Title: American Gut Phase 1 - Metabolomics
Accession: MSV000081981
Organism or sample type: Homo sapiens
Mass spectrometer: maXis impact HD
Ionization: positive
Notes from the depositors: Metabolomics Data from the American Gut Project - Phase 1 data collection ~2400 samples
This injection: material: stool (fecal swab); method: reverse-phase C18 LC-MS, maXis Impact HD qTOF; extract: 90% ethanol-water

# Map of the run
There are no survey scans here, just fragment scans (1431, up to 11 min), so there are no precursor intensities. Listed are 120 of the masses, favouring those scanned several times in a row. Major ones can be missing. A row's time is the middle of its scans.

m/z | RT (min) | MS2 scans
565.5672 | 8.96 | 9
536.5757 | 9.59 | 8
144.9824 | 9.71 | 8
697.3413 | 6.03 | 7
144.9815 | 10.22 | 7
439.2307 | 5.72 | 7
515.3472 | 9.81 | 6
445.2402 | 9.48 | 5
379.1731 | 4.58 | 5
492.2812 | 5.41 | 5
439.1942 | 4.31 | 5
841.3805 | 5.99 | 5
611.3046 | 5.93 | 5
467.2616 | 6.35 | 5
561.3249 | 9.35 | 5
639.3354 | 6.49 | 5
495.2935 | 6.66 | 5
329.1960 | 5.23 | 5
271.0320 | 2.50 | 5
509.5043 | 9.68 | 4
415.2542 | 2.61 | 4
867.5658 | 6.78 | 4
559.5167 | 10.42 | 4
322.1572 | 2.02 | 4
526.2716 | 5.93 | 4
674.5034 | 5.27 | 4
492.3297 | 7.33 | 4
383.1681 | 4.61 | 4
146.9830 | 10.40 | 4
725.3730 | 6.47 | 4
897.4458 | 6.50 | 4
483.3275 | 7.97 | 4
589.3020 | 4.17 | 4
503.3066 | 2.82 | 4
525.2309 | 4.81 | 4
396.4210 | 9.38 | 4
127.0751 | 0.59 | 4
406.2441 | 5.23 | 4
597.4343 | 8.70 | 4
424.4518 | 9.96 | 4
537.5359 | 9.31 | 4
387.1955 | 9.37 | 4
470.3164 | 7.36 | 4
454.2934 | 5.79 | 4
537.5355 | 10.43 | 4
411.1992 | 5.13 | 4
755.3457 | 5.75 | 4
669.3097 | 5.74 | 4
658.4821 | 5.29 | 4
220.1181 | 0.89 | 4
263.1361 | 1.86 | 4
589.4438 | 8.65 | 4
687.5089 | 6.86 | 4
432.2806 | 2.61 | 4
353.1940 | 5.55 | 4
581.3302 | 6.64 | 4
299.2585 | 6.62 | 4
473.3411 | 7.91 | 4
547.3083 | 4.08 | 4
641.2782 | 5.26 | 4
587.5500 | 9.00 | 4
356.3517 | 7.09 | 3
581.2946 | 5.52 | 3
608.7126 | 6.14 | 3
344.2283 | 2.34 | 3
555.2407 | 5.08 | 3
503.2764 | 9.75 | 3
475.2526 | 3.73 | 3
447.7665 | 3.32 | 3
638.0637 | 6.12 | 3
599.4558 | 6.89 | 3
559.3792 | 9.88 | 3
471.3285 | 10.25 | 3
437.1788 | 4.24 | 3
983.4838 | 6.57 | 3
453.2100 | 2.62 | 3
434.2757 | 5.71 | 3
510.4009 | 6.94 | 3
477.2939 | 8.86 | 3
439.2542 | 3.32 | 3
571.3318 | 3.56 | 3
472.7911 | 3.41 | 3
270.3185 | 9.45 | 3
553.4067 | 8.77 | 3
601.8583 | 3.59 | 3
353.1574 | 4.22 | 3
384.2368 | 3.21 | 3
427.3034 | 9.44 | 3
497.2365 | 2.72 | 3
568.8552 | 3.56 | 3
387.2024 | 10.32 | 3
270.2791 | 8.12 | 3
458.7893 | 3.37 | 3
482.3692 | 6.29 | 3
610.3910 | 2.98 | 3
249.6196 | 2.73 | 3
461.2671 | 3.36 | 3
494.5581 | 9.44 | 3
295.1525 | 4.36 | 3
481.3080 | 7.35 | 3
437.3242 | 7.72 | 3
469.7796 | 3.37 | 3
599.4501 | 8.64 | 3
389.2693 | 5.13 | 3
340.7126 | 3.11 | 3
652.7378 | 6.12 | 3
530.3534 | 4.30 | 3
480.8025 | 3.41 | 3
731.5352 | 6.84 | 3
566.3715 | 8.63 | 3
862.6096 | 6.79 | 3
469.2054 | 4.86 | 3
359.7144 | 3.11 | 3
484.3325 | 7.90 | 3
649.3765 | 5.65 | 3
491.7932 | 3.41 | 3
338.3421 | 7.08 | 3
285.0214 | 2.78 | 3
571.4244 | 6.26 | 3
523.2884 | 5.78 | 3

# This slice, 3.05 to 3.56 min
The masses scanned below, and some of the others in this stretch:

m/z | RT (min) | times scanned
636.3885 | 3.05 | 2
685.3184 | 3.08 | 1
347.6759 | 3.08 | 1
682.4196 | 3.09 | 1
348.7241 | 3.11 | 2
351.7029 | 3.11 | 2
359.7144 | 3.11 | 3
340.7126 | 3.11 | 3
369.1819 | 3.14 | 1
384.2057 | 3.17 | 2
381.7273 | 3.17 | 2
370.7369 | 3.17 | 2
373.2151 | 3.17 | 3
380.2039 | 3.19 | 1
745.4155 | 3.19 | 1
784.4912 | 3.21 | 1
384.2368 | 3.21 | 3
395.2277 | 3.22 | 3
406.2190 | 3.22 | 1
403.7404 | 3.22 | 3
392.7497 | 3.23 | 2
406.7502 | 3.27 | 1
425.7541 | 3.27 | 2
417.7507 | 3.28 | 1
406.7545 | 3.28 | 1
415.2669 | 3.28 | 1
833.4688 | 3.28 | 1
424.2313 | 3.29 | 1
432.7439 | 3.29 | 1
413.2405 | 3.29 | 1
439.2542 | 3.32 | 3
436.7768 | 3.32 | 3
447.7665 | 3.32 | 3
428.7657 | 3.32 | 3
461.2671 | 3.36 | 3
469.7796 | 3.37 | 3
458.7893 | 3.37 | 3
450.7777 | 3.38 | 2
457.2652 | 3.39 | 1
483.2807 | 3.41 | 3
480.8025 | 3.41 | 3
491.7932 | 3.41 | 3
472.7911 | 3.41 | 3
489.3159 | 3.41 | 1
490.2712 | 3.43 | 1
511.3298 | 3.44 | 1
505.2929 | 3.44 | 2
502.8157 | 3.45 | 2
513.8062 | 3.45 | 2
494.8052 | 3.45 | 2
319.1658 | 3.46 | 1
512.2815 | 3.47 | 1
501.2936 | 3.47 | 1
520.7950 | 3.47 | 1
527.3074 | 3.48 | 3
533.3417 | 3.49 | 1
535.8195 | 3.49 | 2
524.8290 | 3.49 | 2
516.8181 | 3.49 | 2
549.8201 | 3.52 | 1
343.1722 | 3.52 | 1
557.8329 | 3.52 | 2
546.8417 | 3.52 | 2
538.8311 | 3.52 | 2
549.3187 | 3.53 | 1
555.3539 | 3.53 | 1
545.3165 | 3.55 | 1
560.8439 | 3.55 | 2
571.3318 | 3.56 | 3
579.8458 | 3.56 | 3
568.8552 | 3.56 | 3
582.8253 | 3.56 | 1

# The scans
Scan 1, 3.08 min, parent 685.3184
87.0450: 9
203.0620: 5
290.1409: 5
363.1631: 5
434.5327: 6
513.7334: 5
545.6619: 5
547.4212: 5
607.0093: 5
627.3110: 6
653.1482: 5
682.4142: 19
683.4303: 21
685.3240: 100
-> Unassigned.

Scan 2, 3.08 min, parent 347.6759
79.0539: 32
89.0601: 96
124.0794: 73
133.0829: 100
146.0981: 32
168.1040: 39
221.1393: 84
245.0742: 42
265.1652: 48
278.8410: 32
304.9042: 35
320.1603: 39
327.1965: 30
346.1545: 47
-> Low-mass fragments fit 89.0601 C4H9O2+, 79.0539 C6H7+.

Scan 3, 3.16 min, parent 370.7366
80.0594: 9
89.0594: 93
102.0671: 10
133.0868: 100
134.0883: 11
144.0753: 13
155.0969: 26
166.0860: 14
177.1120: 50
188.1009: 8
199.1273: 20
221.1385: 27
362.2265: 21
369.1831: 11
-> Low-mass fragments fit 89.0594 C4H9O2+.

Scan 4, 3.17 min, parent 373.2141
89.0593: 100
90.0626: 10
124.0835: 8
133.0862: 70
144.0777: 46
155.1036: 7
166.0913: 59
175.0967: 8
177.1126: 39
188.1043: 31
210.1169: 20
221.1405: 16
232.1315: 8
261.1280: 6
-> Probably not a sample metabolite as such: magnesium adduct ion, MgC11H33N4O8+.

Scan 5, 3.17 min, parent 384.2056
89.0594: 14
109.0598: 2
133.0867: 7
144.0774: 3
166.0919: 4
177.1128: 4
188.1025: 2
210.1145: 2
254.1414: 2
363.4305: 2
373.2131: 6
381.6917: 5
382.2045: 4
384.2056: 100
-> Low-mass fragments fit 133.0867 C6H13O3+, 89.0594 C4H9O2+.

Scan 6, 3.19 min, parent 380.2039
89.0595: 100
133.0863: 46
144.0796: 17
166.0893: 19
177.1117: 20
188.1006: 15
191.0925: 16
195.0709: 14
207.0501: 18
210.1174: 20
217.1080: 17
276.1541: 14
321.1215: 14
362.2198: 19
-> Low-mass fragments fit 133.0863 C6H13O3+, 89.0595 C4H9O2+.

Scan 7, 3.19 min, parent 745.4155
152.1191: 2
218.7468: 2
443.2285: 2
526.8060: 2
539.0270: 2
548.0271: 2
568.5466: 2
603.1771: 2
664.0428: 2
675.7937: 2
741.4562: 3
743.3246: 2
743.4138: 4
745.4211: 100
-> Best ion formula, uncertain: C32H66NaO17+. This scan alone may not settle the call.

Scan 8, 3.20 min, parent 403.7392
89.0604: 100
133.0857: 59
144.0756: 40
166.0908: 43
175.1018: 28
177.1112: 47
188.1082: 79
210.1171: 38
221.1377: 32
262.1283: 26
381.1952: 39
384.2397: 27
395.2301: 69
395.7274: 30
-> Low-mass fragments fit 144.0756 C5H10N3O2+, 89.0604 C4H9O2+.

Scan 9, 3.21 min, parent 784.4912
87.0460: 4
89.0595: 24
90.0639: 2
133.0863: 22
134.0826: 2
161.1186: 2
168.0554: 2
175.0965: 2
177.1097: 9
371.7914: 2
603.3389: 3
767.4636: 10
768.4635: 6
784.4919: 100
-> [M+NH4]+ of C34H70O18: HO-PEG17-OH, OCCOCCOCCOCCOCCOCCOCCOCCOCCOCCOCCOCCOCCOCCOCCOCCOCCO. This scan alone may not settle the call.
Ranked candidates for C34H70O18 [M+NH4]+: HO-PEG17-OH, OCCOCCOCCOCCOCCOCCOCCOCCOCCOCCOCCOCCOCCOCCOCCOCCOCCO 0.91; none of these 0.09

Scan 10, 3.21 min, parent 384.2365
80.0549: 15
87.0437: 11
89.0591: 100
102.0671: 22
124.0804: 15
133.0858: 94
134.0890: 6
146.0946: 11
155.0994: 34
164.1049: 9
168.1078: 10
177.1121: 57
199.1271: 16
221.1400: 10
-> Ranked ion formulas (unconfirmed): C20H34NO6+ 0.26. Low-mass fragments fit 89.0591 C4H9O2+, 87.0437 C4H7O2+.

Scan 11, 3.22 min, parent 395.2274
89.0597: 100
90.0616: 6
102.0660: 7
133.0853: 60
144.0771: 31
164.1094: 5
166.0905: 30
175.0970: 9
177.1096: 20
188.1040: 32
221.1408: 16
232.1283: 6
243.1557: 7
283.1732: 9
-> Best ion formula, uncertain: C18H35O9+. This ion alone may not settle the call.

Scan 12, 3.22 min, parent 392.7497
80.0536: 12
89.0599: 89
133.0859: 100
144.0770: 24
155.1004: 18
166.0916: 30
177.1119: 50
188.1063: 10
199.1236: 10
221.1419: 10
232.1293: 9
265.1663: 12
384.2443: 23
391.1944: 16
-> Low-mass fragments fit 133.0859 C6H13O3+, 89.0599 C4H9O2+.

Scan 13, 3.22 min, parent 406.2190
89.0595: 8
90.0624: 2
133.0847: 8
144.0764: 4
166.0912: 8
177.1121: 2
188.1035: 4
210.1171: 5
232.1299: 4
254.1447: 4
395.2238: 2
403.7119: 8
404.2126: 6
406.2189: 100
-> Probably not a sample metabolite as such: magnesium adduct ion, MgC16H35N4O4Cl+.

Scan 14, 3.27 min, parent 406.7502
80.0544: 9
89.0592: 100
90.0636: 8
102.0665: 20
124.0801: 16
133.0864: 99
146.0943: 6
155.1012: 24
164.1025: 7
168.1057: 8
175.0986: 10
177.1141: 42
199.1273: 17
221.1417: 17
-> Low-mass fragments fit 133.0864 C6H13O3+, 89.0592 C4H9O2+.

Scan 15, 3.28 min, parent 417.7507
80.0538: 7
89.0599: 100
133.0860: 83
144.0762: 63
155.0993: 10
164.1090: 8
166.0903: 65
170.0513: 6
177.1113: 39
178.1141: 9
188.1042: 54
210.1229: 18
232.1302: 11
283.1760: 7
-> Low-mass fragments fit 144.0762 C5H10N3O2+, 133.0860 C6H13O3+, 89.0599 C4H9O2+.

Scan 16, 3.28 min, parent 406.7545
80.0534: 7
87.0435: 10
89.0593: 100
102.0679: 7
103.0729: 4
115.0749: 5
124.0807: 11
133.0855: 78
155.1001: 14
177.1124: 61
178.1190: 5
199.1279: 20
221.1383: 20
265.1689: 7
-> Low-mass fragments fit 89.0593 C4H9O2+, 87.0435 C4H7O2+.

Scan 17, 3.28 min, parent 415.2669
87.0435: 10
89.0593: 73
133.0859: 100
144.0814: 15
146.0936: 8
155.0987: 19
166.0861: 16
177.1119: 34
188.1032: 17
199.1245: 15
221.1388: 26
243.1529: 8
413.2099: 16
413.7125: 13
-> Low-mass fragments fit 144.0814 C10H10N+, 133.0859 C6H13O3+, 89.0593 C4H9O2+, 87.0435 C4H7O2+.

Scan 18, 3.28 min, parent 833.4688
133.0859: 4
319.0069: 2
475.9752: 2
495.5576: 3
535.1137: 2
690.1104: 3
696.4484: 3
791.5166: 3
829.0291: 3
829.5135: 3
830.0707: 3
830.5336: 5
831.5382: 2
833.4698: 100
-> Best ion formula, uncertain: C36H74NaO19+. This ion alone may not settle the call.

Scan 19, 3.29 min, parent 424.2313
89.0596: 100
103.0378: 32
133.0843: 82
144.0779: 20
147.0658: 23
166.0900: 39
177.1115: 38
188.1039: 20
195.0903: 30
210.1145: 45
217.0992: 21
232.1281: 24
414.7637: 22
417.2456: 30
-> Best ion formula, uncertain: C22H34NO7+. This scan alone may not settle the call.

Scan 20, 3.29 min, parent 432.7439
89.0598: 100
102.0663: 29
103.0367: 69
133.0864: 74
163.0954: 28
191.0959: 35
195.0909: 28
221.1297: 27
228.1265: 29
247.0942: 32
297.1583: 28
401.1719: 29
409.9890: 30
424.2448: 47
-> Low-mass fragments fit 133.0864 C6H13O3+, 89.0598 C4H9O2+.

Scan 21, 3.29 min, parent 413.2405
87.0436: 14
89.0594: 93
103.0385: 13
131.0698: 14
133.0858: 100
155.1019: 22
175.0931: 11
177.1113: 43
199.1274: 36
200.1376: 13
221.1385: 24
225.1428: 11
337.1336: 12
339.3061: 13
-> Probably not a sample metabolite as such: magnesium adduct ion, MgC15H39N3O6S+.

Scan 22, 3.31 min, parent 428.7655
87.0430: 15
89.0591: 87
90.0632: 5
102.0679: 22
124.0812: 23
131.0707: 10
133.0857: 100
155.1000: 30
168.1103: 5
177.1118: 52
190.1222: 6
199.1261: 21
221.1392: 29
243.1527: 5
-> Low-mass fragments fit 131.0707 C6H11O3+, 89.0591 C4H9O2+, 87.0430 C4H7O2+.

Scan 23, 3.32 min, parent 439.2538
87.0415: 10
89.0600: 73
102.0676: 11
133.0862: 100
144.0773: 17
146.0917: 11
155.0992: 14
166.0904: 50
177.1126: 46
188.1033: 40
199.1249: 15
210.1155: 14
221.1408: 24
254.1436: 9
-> Best ion formula, uncertain: C20H39O10+. This ion alone may not settle the call.

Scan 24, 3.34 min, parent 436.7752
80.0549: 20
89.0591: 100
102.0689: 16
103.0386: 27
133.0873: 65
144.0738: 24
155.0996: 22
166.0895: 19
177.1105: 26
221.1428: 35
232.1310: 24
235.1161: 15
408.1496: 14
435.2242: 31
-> Low-mass fragments fit 103.0386 C4H7O3+, 89.0591 C4H9O2+.

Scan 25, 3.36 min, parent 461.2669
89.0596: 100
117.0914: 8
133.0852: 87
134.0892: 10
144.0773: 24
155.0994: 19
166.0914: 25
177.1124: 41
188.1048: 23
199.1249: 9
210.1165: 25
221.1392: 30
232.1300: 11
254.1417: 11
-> Low-mass fragments fit 117.0914 C6H13O2+, 89.0596 C4H9O2+.

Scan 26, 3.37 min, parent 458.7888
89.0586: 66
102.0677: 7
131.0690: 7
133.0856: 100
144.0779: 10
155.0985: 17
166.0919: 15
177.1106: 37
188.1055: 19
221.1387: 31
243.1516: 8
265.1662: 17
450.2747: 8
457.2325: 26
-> Low-mass fragments fit 89.0586 C4H9O2+.

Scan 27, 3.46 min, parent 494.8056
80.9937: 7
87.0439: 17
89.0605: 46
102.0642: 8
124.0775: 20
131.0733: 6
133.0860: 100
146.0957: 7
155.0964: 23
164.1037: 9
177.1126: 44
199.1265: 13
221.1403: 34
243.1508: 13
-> Low-mass fragments fit 146.0957 C10H12N+, 133.0860 C6H13O3+, 89.0605 C4H9O2+, 87.0439 C4H7O2+.

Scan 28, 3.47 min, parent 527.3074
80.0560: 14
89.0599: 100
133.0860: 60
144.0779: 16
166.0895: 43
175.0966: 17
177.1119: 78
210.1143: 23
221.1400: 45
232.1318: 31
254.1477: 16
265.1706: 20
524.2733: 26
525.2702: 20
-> Best ion formula, uncertain: C24H47O12+. This scan alone may not settle the call.

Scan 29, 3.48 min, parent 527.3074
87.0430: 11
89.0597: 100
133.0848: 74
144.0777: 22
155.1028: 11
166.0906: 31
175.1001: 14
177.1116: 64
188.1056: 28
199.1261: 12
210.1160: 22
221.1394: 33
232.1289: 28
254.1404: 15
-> Best ion formula, uncertain: C24H47O12+. This scan alone may not settle the call.

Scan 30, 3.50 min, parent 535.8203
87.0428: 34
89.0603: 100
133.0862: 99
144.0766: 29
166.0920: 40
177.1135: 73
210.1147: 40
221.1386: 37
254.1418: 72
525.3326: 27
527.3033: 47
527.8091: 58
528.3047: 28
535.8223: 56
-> Low-mass fragments fit 133.0862 C6H13O3+, 89.0603 C4H9O2+.

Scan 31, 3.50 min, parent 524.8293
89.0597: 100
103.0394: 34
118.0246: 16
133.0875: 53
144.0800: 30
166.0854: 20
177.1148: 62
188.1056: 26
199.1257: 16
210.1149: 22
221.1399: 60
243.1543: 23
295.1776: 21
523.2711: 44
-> Low-mass fragments fit 144.0800 C10H10N+, 103.0394 C4H7O3+, 89.0597 C4H9O2+.

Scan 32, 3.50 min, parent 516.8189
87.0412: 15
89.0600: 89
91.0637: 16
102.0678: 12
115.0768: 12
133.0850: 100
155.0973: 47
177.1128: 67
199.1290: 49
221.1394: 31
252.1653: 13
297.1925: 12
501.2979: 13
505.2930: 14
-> Low-mass fragments fit 89.0600 C4H9O2+.

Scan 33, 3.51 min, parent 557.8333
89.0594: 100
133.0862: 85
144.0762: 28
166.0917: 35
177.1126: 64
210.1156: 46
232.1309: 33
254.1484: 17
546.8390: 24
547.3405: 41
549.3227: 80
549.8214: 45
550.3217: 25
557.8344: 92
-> Low-mass fragments fit 144.0762 C5H10N3O2+, 133.0862 C6H13O3+, 89.0594 C4H9O2+.

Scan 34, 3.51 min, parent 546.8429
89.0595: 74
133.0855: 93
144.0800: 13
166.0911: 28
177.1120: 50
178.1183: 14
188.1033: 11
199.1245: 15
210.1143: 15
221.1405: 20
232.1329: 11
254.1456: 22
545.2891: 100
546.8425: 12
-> Low-mass fragments fit 144.0800 C10H10N+, 89.0595 C4H9O2+.

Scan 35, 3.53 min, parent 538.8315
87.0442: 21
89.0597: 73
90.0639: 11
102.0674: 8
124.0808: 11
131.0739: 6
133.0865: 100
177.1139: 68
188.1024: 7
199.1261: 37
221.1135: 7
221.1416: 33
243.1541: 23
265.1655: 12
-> Low-mass fragments fit 133.0865 C6H13O3+, 89.0597 C4H9O2+, 87.0442 C4H7O2+.

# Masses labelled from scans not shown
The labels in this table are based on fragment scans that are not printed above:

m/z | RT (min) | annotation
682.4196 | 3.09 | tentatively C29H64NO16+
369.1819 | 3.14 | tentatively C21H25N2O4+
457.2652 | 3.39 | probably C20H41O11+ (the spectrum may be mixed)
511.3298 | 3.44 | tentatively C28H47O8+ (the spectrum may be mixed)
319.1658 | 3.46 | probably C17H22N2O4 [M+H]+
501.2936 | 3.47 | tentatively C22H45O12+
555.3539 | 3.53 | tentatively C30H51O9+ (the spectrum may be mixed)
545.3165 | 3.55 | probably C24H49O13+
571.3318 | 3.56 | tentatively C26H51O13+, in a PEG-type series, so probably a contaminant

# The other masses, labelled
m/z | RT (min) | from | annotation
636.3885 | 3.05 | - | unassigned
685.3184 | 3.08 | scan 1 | unassigned
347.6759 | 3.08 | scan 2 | unassigned
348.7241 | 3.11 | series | likely a PEG-type polymer or detergent, in a series with steps of C2H4O
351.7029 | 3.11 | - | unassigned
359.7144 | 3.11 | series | likely a PEG-type polymer or detergent, in a series with steps of C2H4O
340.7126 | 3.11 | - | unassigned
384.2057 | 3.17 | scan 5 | unassigned
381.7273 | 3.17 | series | likely a PEG-type polymer or detergent, in a series with steps of C2H4O
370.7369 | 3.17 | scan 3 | unassigned
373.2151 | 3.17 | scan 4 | probably a magnesium adduct ion
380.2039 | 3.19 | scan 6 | unassigned
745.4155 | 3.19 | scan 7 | tentatively C32H66NaO17+
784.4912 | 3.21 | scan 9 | likely HO-PEG17-OH, C34H70O18 [M+NH4]+, usually a lab contaminant
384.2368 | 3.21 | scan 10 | unassigned
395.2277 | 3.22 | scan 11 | tentatively C18H35O9+, in a PEG-type series, so probably a contaminant
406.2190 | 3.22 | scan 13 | probably a magnesium adduct ion
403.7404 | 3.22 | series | likely a PEG-type polymer or detergent, in a series with steps of C2H4O
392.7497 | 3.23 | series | likely a PEG-type polymer or detergent, in a series with steps of C2H4O
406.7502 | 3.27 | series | likely a PEG-type polymer or detergent, in a series with steps of C2H4O
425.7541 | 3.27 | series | likely a PEG-type polymer or detergent, in a series with steps of C2H4O
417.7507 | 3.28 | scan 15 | unassigned
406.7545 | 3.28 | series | likely a PEG-type polymer or detergent, in a series with steps of C2H4O
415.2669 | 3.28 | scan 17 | unassigned
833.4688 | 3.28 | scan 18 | tentatively C36H74NaO19+
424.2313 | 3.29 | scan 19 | tentatively C22H34NO7+
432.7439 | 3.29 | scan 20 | unassigned
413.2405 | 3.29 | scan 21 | probably a magnesium adduct ion
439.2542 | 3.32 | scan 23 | tentatively C20H39O10+, in a PEG-type series, so probably a contaminant
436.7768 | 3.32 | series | likely a PEG-type polymer or detergent, in a series with steps of C2H4O
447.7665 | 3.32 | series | likely a PEG-type polymer or detergent, in a series with steps of C2H4O
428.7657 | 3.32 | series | likely a PEG-type polymer or detergent, in a series with steps of C2H4O
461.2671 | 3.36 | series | likely a PEG-type polymer or detergent, in a series with steps of C2H4O
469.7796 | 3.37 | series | likely a PEG-type polymer or detergent, in a series with steps of C2H4O
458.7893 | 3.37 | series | likely a PEG-type polymer or detergent, in a series with steps of C2H4O
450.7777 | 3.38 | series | likely a PEG-type polymer or detergent, in a series with steps of C2H4O
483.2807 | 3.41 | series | likely a PEG-type polymer or detergent, in a series with steps of C2H4O
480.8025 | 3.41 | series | likely a PEG-type polymer or detergent, in a series with steps of C2H4O
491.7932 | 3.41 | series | likely a PEG-type polymer or detergent, in a series with steps of C2H4O
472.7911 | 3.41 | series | likely a PEG-type polymer or detergent, in a series with steps of C2H4O
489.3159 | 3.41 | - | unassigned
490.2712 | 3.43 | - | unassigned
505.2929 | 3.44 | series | likely a PEG-type polymer or detergent, in a series with steps of C2H4O
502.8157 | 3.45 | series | likely a PEG-type polymer or detergent, in a series with steps of C2H4O
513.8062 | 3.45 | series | likely a PEG-type polymer or detergent, in a series with steps of C2H4O
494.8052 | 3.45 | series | likely a PEG-type polymer or detergent, in a series with steps of C2H4O
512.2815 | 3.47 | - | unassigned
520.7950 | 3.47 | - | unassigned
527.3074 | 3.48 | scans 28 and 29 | tentatively C24H47O12+, in a PEG-type series, so probably a contaminant
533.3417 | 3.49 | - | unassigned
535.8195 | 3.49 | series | likely a PEG-type polymer or detergent, in a series with steps of C2H4O
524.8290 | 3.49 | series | likely a PEG-type polymer or detergent, in a series with steps of C2H4O
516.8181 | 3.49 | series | likely a PEG-type polymer or detergent, in a series with steps of C2H4O
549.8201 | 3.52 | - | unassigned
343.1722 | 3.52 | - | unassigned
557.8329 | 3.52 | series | likely a PEG-type polymer or detergent, in a series with steps of C2H4O
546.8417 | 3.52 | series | likely a PEG-type polymer or detergent, in a series with steps of C2H4O
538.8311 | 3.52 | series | likely a PEG-type polymer or detergent, in a series with steps of C2H4O
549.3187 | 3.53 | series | likely a PEG-type polymer or detergent, in a series with steps of C2H4O
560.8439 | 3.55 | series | likely a PEG-type polymer or detergent, in a series with steps of C2H4O
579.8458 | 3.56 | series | likely a PEG-type polymer or detergent, in a series with steps of C2H4O
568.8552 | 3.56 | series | likely a PEG-type polymer or detergent, in a series with steps of C2H4O
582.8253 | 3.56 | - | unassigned